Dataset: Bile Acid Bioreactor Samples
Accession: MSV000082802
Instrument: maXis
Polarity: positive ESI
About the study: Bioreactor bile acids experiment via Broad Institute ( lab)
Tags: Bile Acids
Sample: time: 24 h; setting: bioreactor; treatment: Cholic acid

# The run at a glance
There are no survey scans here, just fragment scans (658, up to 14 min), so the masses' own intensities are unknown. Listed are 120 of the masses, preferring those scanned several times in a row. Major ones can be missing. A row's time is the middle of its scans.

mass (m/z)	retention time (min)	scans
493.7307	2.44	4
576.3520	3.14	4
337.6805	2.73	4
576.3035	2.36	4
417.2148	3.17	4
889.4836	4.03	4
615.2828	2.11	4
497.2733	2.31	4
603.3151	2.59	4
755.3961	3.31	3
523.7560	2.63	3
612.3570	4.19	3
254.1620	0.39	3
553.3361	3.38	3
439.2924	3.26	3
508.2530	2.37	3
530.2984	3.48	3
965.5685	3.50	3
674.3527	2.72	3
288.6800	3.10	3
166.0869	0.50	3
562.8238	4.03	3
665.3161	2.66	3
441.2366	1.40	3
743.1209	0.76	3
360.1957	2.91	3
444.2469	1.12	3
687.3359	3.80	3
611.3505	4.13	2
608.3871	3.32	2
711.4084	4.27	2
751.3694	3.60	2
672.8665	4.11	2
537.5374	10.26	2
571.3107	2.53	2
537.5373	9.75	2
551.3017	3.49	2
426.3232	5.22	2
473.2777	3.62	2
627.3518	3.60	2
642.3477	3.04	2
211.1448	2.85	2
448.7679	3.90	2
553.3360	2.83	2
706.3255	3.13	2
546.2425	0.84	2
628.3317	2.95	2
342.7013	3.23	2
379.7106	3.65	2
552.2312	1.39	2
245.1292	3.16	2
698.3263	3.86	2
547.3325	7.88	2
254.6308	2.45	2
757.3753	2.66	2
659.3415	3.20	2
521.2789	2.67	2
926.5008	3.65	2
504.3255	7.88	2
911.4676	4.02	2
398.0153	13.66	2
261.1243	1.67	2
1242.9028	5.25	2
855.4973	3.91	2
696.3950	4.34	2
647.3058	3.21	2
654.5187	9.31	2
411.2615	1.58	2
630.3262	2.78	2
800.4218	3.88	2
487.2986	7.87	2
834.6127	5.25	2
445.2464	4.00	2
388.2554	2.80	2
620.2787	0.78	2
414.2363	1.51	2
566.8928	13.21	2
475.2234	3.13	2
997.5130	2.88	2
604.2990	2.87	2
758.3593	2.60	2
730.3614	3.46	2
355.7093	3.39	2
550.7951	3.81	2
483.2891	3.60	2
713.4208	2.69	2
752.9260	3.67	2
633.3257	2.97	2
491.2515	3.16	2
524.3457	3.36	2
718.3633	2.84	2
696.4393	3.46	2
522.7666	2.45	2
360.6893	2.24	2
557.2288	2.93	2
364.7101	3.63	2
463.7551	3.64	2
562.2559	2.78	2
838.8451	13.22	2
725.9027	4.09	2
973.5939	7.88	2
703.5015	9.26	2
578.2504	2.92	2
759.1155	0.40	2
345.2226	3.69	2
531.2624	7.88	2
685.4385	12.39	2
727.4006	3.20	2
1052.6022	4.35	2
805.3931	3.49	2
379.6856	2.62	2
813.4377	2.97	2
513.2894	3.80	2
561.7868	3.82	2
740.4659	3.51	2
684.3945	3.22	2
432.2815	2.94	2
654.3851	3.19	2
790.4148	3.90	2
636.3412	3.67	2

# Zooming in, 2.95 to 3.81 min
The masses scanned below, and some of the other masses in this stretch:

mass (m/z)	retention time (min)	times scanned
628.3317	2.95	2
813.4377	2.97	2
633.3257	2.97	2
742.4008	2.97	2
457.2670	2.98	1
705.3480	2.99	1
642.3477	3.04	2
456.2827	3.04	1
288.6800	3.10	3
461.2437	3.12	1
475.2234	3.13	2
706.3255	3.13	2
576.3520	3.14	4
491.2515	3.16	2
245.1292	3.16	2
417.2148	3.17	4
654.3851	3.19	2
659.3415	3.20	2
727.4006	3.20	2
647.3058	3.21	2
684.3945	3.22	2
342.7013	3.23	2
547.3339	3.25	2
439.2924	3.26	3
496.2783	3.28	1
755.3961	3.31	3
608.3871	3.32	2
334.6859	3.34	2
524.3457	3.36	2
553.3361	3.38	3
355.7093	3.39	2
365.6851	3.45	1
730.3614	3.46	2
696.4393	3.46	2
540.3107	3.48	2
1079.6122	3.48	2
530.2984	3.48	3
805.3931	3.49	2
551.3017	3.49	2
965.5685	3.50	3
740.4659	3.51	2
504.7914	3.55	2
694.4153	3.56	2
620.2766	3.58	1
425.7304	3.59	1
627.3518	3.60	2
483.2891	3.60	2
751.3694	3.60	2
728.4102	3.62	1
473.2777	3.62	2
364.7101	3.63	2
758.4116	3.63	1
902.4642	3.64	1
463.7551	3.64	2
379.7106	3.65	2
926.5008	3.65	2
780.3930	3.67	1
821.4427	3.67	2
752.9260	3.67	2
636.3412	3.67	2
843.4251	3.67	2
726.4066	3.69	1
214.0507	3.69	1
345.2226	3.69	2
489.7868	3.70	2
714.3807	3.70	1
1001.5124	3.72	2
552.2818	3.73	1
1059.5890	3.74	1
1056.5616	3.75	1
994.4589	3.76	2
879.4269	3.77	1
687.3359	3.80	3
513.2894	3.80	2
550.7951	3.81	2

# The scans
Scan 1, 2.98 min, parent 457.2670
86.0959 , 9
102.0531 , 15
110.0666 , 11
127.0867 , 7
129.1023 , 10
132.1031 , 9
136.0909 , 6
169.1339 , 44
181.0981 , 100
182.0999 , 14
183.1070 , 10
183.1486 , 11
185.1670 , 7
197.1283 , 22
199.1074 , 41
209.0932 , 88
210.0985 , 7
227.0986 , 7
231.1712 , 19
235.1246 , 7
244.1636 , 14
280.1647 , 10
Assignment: Ion C21H37N4O7+, likely [M+H]+ of C21H36N4O7; structure open. Confidence 0.96. Class: Polypeptides.
Peak assignments: 280.1647: C14H22N3O3+; 244.1636: C11H22N3O3+; 235.1246: C16H15N2+; 231.1712: C11H23N2O3+; 227.0986: C5H15N4O6+; 209.0932: C10H13N2O3+; 199.1074: C9H15N2O3+; 197.1283: C10H17N2O2+; 185.1670: C10H21N2O+; 183.1486: C10H19N2O+; 183.1070: C4H15N4O4+; 181.0981: C9H13N2O2+; 169.1339: C9H17N2O+; 132.1031: C6H14NO2+; 129.1023: C6H13N2O+; 127.0867: C6H11N2O+; 86.0959: C5H12N+
Chance of each structure for C21H36N4O7 [M+H]+: CC(C)CC(NC(=O)C(NC(=O)C1CCCN1C(=O)C(N)CCC(=O)O)C(C)C)C(=O)O (in silico), p=0.07; CCC(C)C(NC(=O)C(NC(=O)C1CCCN1C(=O)C(N)CCC(=O)O)C(C)C)C(=O)O (in silico), p=0.04; something else, p=0.89

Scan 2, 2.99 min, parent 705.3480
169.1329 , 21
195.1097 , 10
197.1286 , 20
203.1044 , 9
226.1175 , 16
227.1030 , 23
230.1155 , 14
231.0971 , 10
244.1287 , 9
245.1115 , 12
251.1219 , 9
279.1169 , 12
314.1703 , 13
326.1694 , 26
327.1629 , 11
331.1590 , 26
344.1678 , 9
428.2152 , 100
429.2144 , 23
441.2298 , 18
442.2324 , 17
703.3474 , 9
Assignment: Unknown.

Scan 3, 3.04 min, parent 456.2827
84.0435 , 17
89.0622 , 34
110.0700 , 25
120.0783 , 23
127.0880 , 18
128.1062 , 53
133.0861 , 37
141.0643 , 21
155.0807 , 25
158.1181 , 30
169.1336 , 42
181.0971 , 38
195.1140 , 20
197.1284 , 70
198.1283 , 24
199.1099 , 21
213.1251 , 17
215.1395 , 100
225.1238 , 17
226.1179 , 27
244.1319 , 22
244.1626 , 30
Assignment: Not annotated.

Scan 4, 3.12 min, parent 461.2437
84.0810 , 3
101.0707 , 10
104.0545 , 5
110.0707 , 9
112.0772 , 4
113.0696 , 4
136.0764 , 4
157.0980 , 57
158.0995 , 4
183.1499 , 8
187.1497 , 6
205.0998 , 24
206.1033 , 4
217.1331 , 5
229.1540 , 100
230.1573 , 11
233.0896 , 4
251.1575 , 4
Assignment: Ion formula C20H37N4O6S+; adduct and structure open. Confidence 0.99. Class: Carboxylic acids and derivatives.
Peak assignments: 229.1540: C11H21N2O3+; 217.1331: C13H17N2O+; 183.1499: C10H19N2O+; 157.0980: C7H13N2O2+; 136.0764: C8H10NO+; 110.0707: C5H8N3+; 104.0545: C4H10NS+; 101.0707: C4H9N2O+

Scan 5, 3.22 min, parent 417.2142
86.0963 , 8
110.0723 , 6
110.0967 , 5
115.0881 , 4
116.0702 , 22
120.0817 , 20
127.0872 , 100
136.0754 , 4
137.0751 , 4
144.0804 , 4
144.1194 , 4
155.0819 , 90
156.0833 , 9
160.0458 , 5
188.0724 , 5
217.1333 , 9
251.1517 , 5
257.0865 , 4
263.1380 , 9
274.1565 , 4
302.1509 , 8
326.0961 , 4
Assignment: Ion C21H29N4O5+, likely [M+H]+ of C21H28N4O5; structure open. Confidence 0.95. Class: Polypeptides.
Peak assignments: 302.1509: C16H20N3O3+; 217.1333: C13H17N2O+; 188.0724: C11H10NO2+; 155.0819: C7H11N2O2+; 144.0804: C10H10N+; 136.0754: C8H10NO+; 127.0872: C6H11N2O+; 120.0817: C8H10N+; 116.0702: C5H10NO2+; 115.0881: C5H11N2O+; 110.0967: C7H12N+; 110.0723: C5H8N3+; 86.0963: C5H12N+
Chance of each structure for C21H28N4O5 [M+H]+: NCC(=O)N1CCCC1C(=O)NC(Cc1ccccc1)C(=O)N1CCCC1C(=O)O (in silico), p=0.18; something else, p=0.82

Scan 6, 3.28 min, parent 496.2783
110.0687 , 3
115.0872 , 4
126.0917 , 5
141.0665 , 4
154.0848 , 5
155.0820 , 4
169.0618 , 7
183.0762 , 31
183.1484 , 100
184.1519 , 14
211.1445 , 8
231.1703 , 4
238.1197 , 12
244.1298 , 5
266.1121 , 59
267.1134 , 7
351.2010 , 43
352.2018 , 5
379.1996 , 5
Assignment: Ion C23H38N5O7+, likely [M+H]+ of C23H37N5O7; structure open. Confidence 0.97. Class: Polypeptides.
Peak assignments: 379.1996: C18H27N4O5+; 351.2010: C17H27N4O4+; 244.1298: C10H18N3O4+; 238.1197: C11H16N3O3+; 211.1445: C11H19N2O2+; 183.1484: C10H19N2O+; 183.0762: C8H11N2O3+; 169.0618: C7H9N2O3+; 155.0820: C7H11N2O2+; 126.0917: C7H12NO+
Chance of each structure for C23H37N5O7 [M+H]+: CCC(C)C(NC(=O)C1CCCN1C(=O)CNC(=O)C1CCC(=O)N1)C(=O)NC(C(=O)O)C(C)C (in silico), p=0.15; CC(C)CC(NC(=O)C1CCCN1C(=O)CNC(=O)C1CCC(=O)N1)C(=O)NC(C(=O)O)C(C)C (in silico), p=0.04; something else, p=0.81

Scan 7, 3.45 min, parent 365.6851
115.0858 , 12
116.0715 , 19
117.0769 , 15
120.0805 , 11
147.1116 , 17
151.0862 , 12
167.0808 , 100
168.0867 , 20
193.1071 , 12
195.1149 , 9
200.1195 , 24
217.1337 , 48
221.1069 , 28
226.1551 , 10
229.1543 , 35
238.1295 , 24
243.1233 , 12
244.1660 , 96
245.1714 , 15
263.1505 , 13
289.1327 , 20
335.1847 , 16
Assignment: Small ions: 116.0715 C5H10NO2+, 115.0858 C5H11N2O+.

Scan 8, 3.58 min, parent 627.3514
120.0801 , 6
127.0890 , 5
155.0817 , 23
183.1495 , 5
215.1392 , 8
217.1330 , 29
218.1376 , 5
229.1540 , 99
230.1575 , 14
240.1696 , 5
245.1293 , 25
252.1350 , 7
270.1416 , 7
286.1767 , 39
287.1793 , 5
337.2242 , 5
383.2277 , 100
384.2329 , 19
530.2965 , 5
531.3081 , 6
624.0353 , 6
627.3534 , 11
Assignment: [M+H]+ of C32H46N6O7; probably Isoleucine, L-prolyl-phenylalanyl-prolylglycyl-prolyl-, CCC(C)C(NC(=O)C1CCCN1C(=O)CNC(=O)C1CCCN1C(=O)C(Cc1ccccc1)NC(=O)C1CCCN1)C(=O)O or a near isomer. Confidence 0.70. Class: Polypeptides.
Peak assignments: 627.3534: precursor; 530.2965: C27H40N5O6+ (C5H7NO lost); 252.1350: C12H18N3O3+; 245.1293: C14H17N2O2+; 240.1696: C12H22N3O2+; 229.1540: C11H21N2O3+; 217.1330: C13H17N2O+; 215.1392: C10H19N2O3+; 183.1495: C10H19N2O+; 155.0817: C7H11N2O2+; 120.0801: C8H10N+

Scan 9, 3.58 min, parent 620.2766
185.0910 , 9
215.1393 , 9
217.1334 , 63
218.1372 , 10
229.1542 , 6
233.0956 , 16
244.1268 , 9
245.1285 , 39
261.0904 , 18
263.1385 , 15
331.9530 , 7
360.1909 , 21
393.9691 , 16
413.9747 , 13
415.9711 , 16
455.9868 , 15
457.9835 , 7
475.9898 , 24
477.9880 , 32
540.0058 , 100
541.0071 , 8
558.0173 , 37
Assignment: Ion C29H42N5O8S+, likely [M+H]+ of C29H41N5O8S; structure open. Much of the strong signal is not assigned to this ion.

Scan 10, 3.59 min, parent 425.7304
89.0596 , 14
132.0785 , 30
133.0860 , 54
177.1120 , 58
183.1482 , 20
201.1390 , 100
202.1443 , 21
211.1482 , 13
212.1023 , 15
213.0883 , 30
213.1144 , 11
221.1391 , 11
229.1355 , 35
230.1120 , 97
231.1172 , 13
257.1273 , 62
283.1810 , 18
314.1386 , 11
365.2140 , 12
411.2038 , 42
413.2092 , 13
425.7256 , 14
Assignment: Small ions: 89.0596 C4H9O2+.

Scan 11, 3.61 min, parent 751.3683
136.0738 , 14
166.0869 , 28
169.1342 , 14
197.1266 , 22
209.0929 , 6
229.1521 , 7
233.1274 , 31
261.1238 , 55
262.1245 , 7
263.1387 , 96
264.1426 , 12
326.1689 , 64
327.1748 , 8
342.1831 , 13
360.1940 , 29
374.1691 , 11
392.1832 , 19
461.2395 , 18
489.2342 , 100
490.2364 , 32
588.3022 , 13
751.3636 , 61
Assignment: [M+H]+ of C38H50N6O10; probably CC(C)C(NC(=O)C1CCCN1C(=O)C(N)Cc1ccc(O)cc1)C(=O)NC(CCC(=O)O)C(=O)N1CCCC1C(=O)NC(Cc1ccccc1)C(=O)O or a near isomer. Confidence 0.77. Class: Carboxylic acids and derivatives.
Peak assignments: 751.3636: precursor; 263.1387: C14H19N2O3+; 261.1238: C14H17N2O3+; 233.1274: C13H17N2O2+; 229.1521: C11H21N2O3+; 209.0929: C10H13N2O3+; 169.1342: C9H17N2O+; 166.0869: C9H12NO2+

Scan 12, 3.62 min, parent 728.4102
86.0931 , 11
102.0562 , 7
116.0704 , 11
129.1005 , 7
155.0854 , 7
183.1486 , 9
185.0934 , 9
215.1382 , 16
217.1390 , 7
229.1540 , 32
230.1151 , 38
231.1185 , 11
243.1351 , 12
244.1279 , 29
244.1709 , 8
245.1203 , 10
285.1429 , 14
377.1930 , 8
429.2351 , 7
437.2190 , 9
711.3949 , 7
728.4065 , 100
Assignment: Small ions: 116.0704 C5H10NO2+, 102.0562 C4H8NO2+.

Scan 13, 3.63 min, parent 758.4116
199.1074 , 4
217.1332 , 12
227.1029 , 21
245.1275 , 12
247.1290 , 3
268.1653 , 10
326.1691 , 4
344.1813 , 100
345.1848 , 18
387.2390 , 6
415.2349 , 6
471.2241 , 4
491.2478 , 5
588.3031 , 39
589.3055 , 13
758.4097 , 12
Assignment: Ion C37H56N7O10+, likely [M+H]+ of C37H55N7O10; structure open. Confidence 0.88. Class: Carboxylic acids and derivatives.
Peak assignments: 758.4097: precursor; 268.1653: C13H22N3O3+; 245.1275: C14H17N2O2+; 217.1332: C13H17N2O+; 199.1074: C9H15N2O3+
Chance of each structure for C37H55N7O10 [M+H]+: CC(NC(=O)C(N)C(C)C)C(=O)N1CCCC1C(=O)NC(Cc1ccccc1)C(=O)N1CCCC1C(=O)NC(CCC(=O)O)C(=O)NC(C(=O)O)C(C)C (in silico), p=0.22; something else, p=0.78

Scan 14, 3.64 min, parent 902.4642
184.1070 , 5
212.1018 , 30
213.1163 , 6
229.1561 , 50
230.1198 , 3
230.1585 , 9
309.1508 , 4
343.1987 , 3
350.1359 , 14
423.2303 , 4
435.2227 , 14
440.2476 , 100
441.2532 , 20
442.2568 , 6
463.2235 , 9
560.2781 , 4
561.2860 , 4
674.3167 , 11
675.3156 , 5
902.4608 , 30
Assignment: [M+H]+ of C42H63N9O13; a weak lead is CCC(C)C(NC(=O)C1CCCN1C(=O)C(CC(N)=O)NC(=O)C1CCCN1C(=O)C(NC(=O)C(CC(=O)O)NC(=O)C(CO)NC(=O)C(N)Cc1ccccc1)C(C)CC)C(=O)O or something close to it. Confidence 0.50. Class: Peptidomimetics.
Chance of each structure for C42H63N9O13 [M+H]+: CCC(C)C(NC(=O)C1CCCN1C(=O)C(CC(N)=O)NC(=O)C1CCCN1C(=O)C(NC(=O)C(CC(=O)O)NC(=O)C(CO)NC(=O)C(N)Cc1ccccc1)C(C)CC)C(=O)O, p=0.28; something else, p=0.72

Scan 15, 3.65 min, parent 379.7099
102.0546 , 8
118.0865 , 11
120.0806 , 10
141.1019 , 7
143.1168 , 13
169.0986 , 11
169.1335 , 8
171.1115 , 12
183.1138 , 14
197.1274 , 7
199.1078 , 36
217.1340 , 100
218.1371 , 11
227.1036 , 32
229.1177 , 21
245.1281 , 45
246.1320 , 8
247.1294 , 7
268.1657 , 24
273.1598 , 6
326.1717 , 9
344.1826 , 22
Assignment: Small ions: 118.0865 C5H12NO2+, 102.0546 C4H8NO2+.

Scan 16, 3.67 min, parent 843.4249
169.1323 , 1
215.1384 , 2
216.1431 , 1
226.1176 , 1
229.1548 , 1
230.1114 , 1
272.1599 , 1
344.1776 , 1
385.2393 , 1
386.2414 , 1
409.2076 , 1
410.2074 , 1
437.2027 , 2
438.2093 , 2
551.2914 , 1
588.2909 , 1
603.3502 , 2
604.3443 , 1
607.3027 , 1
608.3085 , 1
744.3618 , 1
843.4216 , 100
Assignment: Ion C38H60N8NaO12+, likely [M+Na]+ of C38H60N8O12; structure open. Another ion of the same compound would help confirm this. Confidence 0.87.

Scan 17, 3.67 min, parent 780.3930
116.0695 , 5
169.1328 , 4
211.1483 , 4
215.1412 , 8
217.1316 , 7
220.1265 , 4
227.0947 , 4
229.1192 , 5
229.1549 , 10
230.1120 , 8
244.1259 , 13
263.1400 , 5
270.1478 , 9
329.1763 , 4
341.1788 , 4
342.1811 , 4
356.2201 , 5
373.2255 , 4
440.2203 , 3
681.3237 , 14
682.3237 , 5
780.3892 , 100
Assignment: Appears at about the same time as scan 13, and together they fit one molecule, C37H55N7O10, as [M+H]+ there and [M+Na]+ here. That would make the ion C37H55N7NaO10+.
Peak assignments: 780.3892: precursor; 227.0947: C12H11N4O+; 220.1265: C7H15N7Na+; 211.1483: C16H19+

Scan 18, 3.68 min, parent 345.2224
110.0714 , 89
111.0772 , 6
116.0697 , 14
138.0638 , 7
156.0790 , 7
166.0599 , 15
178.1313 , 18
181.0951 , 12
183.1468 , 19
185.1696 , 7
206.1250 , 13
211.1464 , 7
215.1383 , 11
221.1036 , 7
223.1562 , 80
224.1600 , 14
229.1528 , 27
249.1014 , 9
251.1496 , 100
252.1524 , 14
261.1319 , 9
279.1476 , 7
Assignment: Likely magnesium adduct ion: MgC13H34N2O5Na+. Confidence 0.51.

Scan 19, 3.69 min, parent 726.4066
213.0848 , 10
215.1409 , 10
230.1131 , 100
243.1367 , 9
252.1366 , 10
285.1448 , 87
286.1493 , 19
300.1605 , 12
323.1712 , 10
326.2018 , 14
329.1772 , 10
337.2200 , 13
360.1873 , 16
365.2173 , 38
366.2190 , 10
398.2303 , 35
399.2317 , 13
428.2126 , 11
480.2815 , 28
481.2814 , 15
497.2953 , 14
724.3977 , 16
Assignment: Ranked ion formulas (unconfirmed): C37H60NO13+ 0.15.

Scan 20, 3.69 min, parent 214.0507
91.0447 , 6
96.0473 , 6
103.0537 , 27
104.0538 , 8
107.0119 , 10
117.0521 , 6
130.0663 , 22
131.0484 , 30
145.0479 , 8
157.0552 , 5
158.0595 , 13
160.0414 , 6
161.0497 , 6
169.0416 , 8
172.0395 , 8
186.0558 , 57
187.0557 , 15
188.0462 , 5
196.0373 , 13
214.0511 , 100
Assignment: Ion C12H8NO3+, likely [M+H]+ of C12H7NO3; structure open. Confidence 0.91.
Peak assignments: 214.0511: precursor; 186.0558: C11H8NO2+ (CO lost); 172.0395: C10H6NO2+ (C2H2O lost); 158.0595: C10H8NO+ (C2O2 lost); 131.0484: C9H7O+ (C3HNO2 lost); 130.0663: C9H8N+ (C3O3 lost)
Chance of each structure for C12H7NO3 [M+H]+: Resorufin, O=c1ccc2nc3ccc(O)cc3oc-2c1, p=0.32; something else, p=0.68

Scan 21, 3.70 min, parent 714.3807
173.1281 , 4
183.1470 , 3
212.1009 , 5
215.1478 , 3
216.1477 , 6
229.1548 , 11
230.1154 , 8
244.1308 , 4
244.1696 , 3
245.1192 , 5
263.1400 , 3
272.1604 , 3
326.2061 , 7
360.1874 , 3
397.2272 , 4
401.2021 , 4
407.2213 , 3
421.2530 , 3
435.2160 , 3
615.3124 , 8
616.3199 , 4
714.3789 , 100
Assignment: Unknown.

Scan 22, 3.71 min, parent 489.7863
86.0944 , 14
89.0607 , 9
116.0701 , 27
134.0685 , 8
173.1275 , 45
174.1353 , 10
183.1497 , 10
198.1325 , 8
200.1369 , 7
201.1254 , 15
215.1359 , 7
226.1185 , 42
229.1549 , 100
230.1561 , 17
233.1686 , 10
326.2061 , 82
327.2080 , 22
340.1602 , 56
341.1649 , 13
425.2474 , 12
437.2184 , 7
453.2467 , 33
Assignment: Small ions: 116.0701 C5H10NO2+, 89.0607 C4H9O2+.

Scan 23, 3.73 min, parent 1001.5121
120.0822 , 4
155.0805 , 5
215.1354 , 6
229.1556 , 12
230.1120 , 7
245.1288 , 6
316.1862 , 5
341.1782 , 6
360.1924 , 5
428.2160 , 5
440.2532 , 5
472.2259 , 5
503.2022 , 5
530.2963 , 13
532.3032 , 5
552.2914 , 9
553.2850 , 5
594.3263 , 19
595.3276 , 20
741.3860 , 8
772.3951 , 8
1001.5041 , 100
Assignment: Tentative composition C50H69N10O12+. Confidence 0.54.
Peak assignments: 1001.5041: precursor; 229.1556: C11H21N2O3+; 120.0822: C8H10N+
Chance of each structure for C50H68N10O12 [M+H]+: CCC(C)C(NC(=O)C1CCCN1C(=O)CNC(=O)C1CCCN1C(=O)C(Cc1ccccc1)NC(=O)C1CCCN1C(=O)C(N)Cc1ccc(O)cc1)C(=O)N1CCCC1C(=O)NC(CC(N)=O)C(=O)O, p=0.15; something else, p=0.85

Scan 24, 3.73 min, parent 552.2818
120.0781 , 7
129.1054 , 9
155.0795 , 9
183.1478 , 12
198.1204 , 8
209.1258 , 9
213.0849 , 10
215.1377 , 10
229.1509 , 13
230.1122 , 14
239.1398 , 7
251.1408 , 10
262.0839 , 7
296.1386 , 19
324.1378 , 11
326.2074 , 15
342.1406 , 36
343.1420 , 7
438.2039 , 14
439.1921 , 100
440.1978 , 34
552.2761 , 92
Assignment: Ion C27H39N5NaO6+, likely [M+Na]+ of C27H39N5O6; structure open. This scan alone may not settle the call. Confidence 0.88.
Peak assignments: 552.2761: precursor; 439.1921: C21H28N4NaO5+; 324.1378: C18H18N3O3+; 229.1509: C9H22N2NaO3+; 155.0795: C5H12N2NaO2+
Chance of each structure for C27H39N5O6 [M+Na]+: CCC(C)C(NC(=O)C1CCCN1C(=O)C(Cc1ccccc1)NC(=O)C1CCCN1C(=O)CN)C(=O)O, p=0.39; CC(C)CC(NC(=O)C1CCCN1C(=O)C(Cc1ccccc1)NC(=O)C1CCCN1C(=O)CN)C(=O)O, p=0.09; something else, p=0.52

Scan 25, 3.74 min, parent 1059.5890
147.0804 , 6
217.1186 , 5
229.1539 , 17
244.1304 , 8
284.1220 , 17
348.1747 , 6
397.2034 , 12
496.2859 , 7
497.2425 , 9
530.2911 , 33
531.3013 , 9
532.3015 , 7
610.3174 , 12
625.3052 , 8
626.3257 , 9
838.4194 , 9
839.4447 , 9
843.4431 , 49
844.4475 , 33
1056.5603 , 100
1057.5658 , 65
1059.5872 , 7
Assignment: Elutes with scan 24, and the two masses fit one molecule, C27H39N5O6, as [M+Na]+ there and [2M+H]+ here. So this ion is probably C54H79N10O12+.

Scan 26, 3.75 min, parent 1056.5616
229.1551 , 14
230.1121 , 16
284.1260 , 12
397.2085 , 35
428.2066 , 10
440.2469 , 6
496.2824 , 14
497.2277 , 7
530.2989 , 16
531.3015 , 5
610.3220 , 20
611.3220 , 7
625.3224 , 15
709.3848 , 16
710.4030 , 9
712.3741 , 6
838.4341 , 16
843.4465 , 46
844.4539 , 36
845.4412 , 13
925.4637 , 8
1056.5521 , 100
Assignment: Tentative composition C46H78N11O17+. Confidence 0.69.
Peak assignments: 1056.5521: precursor; 229.1551: C11H21N2O3+

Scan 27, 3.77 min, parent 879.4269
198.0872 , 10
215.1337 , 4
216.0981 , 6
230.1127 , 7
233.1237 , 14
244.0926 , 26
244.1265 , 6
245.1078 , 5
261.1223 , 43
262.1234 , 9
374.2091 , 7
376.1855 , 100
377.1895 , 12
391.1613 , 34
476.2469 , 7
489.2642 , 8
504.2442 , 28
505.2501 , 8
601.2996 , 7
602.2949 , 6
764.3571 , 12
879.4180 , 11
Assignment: Ion C43H59N8O12+, likely [M+H]+ of C43H58N8O12; structure open. Confidence 0.90.
Peak assignments: 879.4180: precursor; 198.0872: C8H12N3O3+

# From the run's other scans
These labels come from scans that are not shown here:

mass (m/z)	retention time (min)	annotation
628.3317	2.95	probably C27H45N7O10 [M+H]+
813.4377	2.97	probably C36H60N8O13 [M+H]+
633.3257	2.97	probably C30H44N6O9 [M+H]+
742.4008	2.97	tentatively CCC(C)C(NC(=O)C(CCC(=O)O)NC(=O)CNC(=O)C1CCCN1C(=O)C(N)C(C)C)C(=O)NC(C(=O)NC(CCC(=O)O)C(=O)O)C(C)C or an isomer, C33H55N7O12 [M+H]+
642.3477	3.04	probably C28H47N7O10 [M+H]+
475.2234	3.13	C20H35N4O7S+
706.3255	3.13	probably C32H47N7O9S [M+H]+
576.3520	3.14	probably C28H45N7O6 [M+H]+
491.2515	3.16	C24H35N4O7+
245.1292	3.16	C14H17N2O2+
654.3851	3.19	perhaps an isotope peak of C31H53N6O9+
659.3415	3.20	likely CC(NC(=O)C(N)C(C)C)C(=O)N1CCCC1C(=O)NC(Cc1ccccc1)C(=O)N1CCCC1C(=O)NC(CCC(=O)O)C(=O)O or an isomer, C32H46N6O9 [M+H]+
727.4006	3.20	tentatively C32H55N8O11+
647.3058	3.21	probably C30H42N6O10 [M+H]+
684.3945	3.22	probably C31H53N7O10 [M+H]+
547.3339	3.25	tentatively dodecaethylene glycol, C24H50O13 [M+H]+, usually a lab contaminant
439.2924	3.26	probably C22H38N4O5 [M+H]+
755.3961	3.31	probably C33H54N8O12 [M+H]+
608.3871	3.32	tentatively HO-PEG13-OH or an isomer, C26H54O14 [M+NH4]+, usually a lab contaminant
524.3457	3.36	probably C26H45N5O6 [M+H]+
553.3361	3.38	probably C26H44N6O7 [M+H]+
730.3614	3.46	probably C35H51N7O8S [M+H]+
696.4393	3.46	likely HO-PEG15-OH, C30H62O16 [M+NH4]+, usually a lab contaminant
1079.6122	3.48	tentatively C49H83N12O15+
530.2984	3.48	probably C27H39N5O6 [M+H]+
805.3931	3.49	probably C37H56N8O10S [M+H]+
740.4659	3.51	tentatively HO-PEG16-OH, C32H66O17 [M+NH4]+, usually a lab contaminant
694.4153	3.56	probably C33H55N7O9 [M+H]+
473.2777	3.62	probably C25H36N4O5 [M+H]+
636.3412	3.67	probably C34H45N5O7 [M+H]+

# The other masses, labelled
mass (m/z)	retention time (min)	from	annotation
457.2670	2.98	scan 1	probably C21H36N4O7 [M+H]+
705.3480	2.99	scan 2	not assigned
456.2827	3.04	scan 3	not assigned
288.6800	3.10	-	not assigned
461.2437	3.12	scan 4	C20H37N4O6S+
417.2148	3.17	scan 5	probably C21H28N4O5 [M+H]+
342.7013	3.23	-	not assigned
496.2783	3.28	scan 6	probably C23H37N5O7 [M+H]+
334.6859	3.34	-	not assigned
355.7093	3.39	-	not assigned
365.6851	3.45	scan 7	not assigned
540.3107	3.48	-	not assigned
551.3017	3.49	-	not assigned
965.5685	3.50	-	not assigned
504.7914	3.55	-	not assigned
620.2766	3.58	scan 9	probably C29H41N5O8S [M+H]+ (the spectrum may be mixed)
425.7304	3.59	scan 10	not assigned
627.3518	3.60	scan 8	likely Isoleucine, L-prolyl-phenylalanyl-prolylglycyl-prolyl- or an isomer, C32H46N6O7 [M+H]+
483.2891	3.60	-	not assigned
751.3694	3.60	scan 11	likely CC(C)C(NC(=O)C1CCCN1C(=O)C(N)Cc1ccc(O)cc1)C(=O)NC(CCC(=O)O)C(=O)N1CCCC1C(=O)NC(Cc1ccccc1)C(=O)O or an isomer, C38H50N6O10 [M+H]+
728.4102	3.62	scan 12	not assigned
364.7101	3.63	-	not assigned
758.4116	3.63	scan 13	probably C37H55N7O10 [M+H]+
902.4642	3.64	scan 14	tentatively CCC(C)C(NC(=O)C1CCCN1C(=O)C(CC(N)=O)NC(=O)C1CCCN1C(=O)C(NC(=O)C(CC(=O)O)NC(=O)C(CO)NC(=O)C(N)Cc1ccccc1)C(C)CC)C(=O)O or an isomer, C42H63N9O13 [M+H]+
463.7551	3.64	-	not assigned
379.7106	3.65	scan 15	not assigned
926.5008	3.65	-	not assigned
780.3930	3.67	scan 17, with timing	probably [M+Na]+ of the molecule that gives 758.4116 (C37H55N7O10)
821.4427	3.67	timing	probably [M+H]+ of the molecule that gives 843.4251 (C38H60N8O12)
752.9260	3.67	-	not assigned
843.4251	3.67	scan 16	probably C38H60N8O12 [M+Na]+
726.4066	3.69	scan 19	not assigned
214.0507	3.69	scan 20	probably C12H7NO3 [M+H]+
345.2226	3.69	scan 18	probably a magnesium adduct ion
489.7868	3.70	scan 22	not assigned
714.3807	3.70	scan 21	not assigned
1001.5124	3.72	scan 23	tentatively C50H69N10O12+
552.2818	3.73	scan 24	probably C27H39N5O6 [M+Na]+
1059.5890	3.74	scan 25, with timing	probably [2M+H]+ of the molecule that gives 552.2818 (C27H39N5O6)
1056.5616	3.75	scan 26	tentatively C46H78N11O17+
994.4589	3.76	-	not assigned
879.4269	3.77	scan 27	probably C43H58N8O12 [M+H]+
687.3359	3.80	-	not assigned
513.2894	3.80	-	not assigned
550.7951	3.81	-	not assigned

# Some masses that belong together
- At 3.63 min, 2 masses probably come from one molecule, C37H55N7O10: 758.4116 [M+H]+ and 780.3930 [M+Na]+.
- At 3.67 min, 2 masses probably come from one molecule, C38H60N8O12: 843.4251 [M+Na]+ and 821.4427 [M+H]+.
- At 3.73 min, 2 masses probably come from one molecule, C27H39N5O6: 552.2818 [M+Na]+ and 1059.5890 [2M+H]+.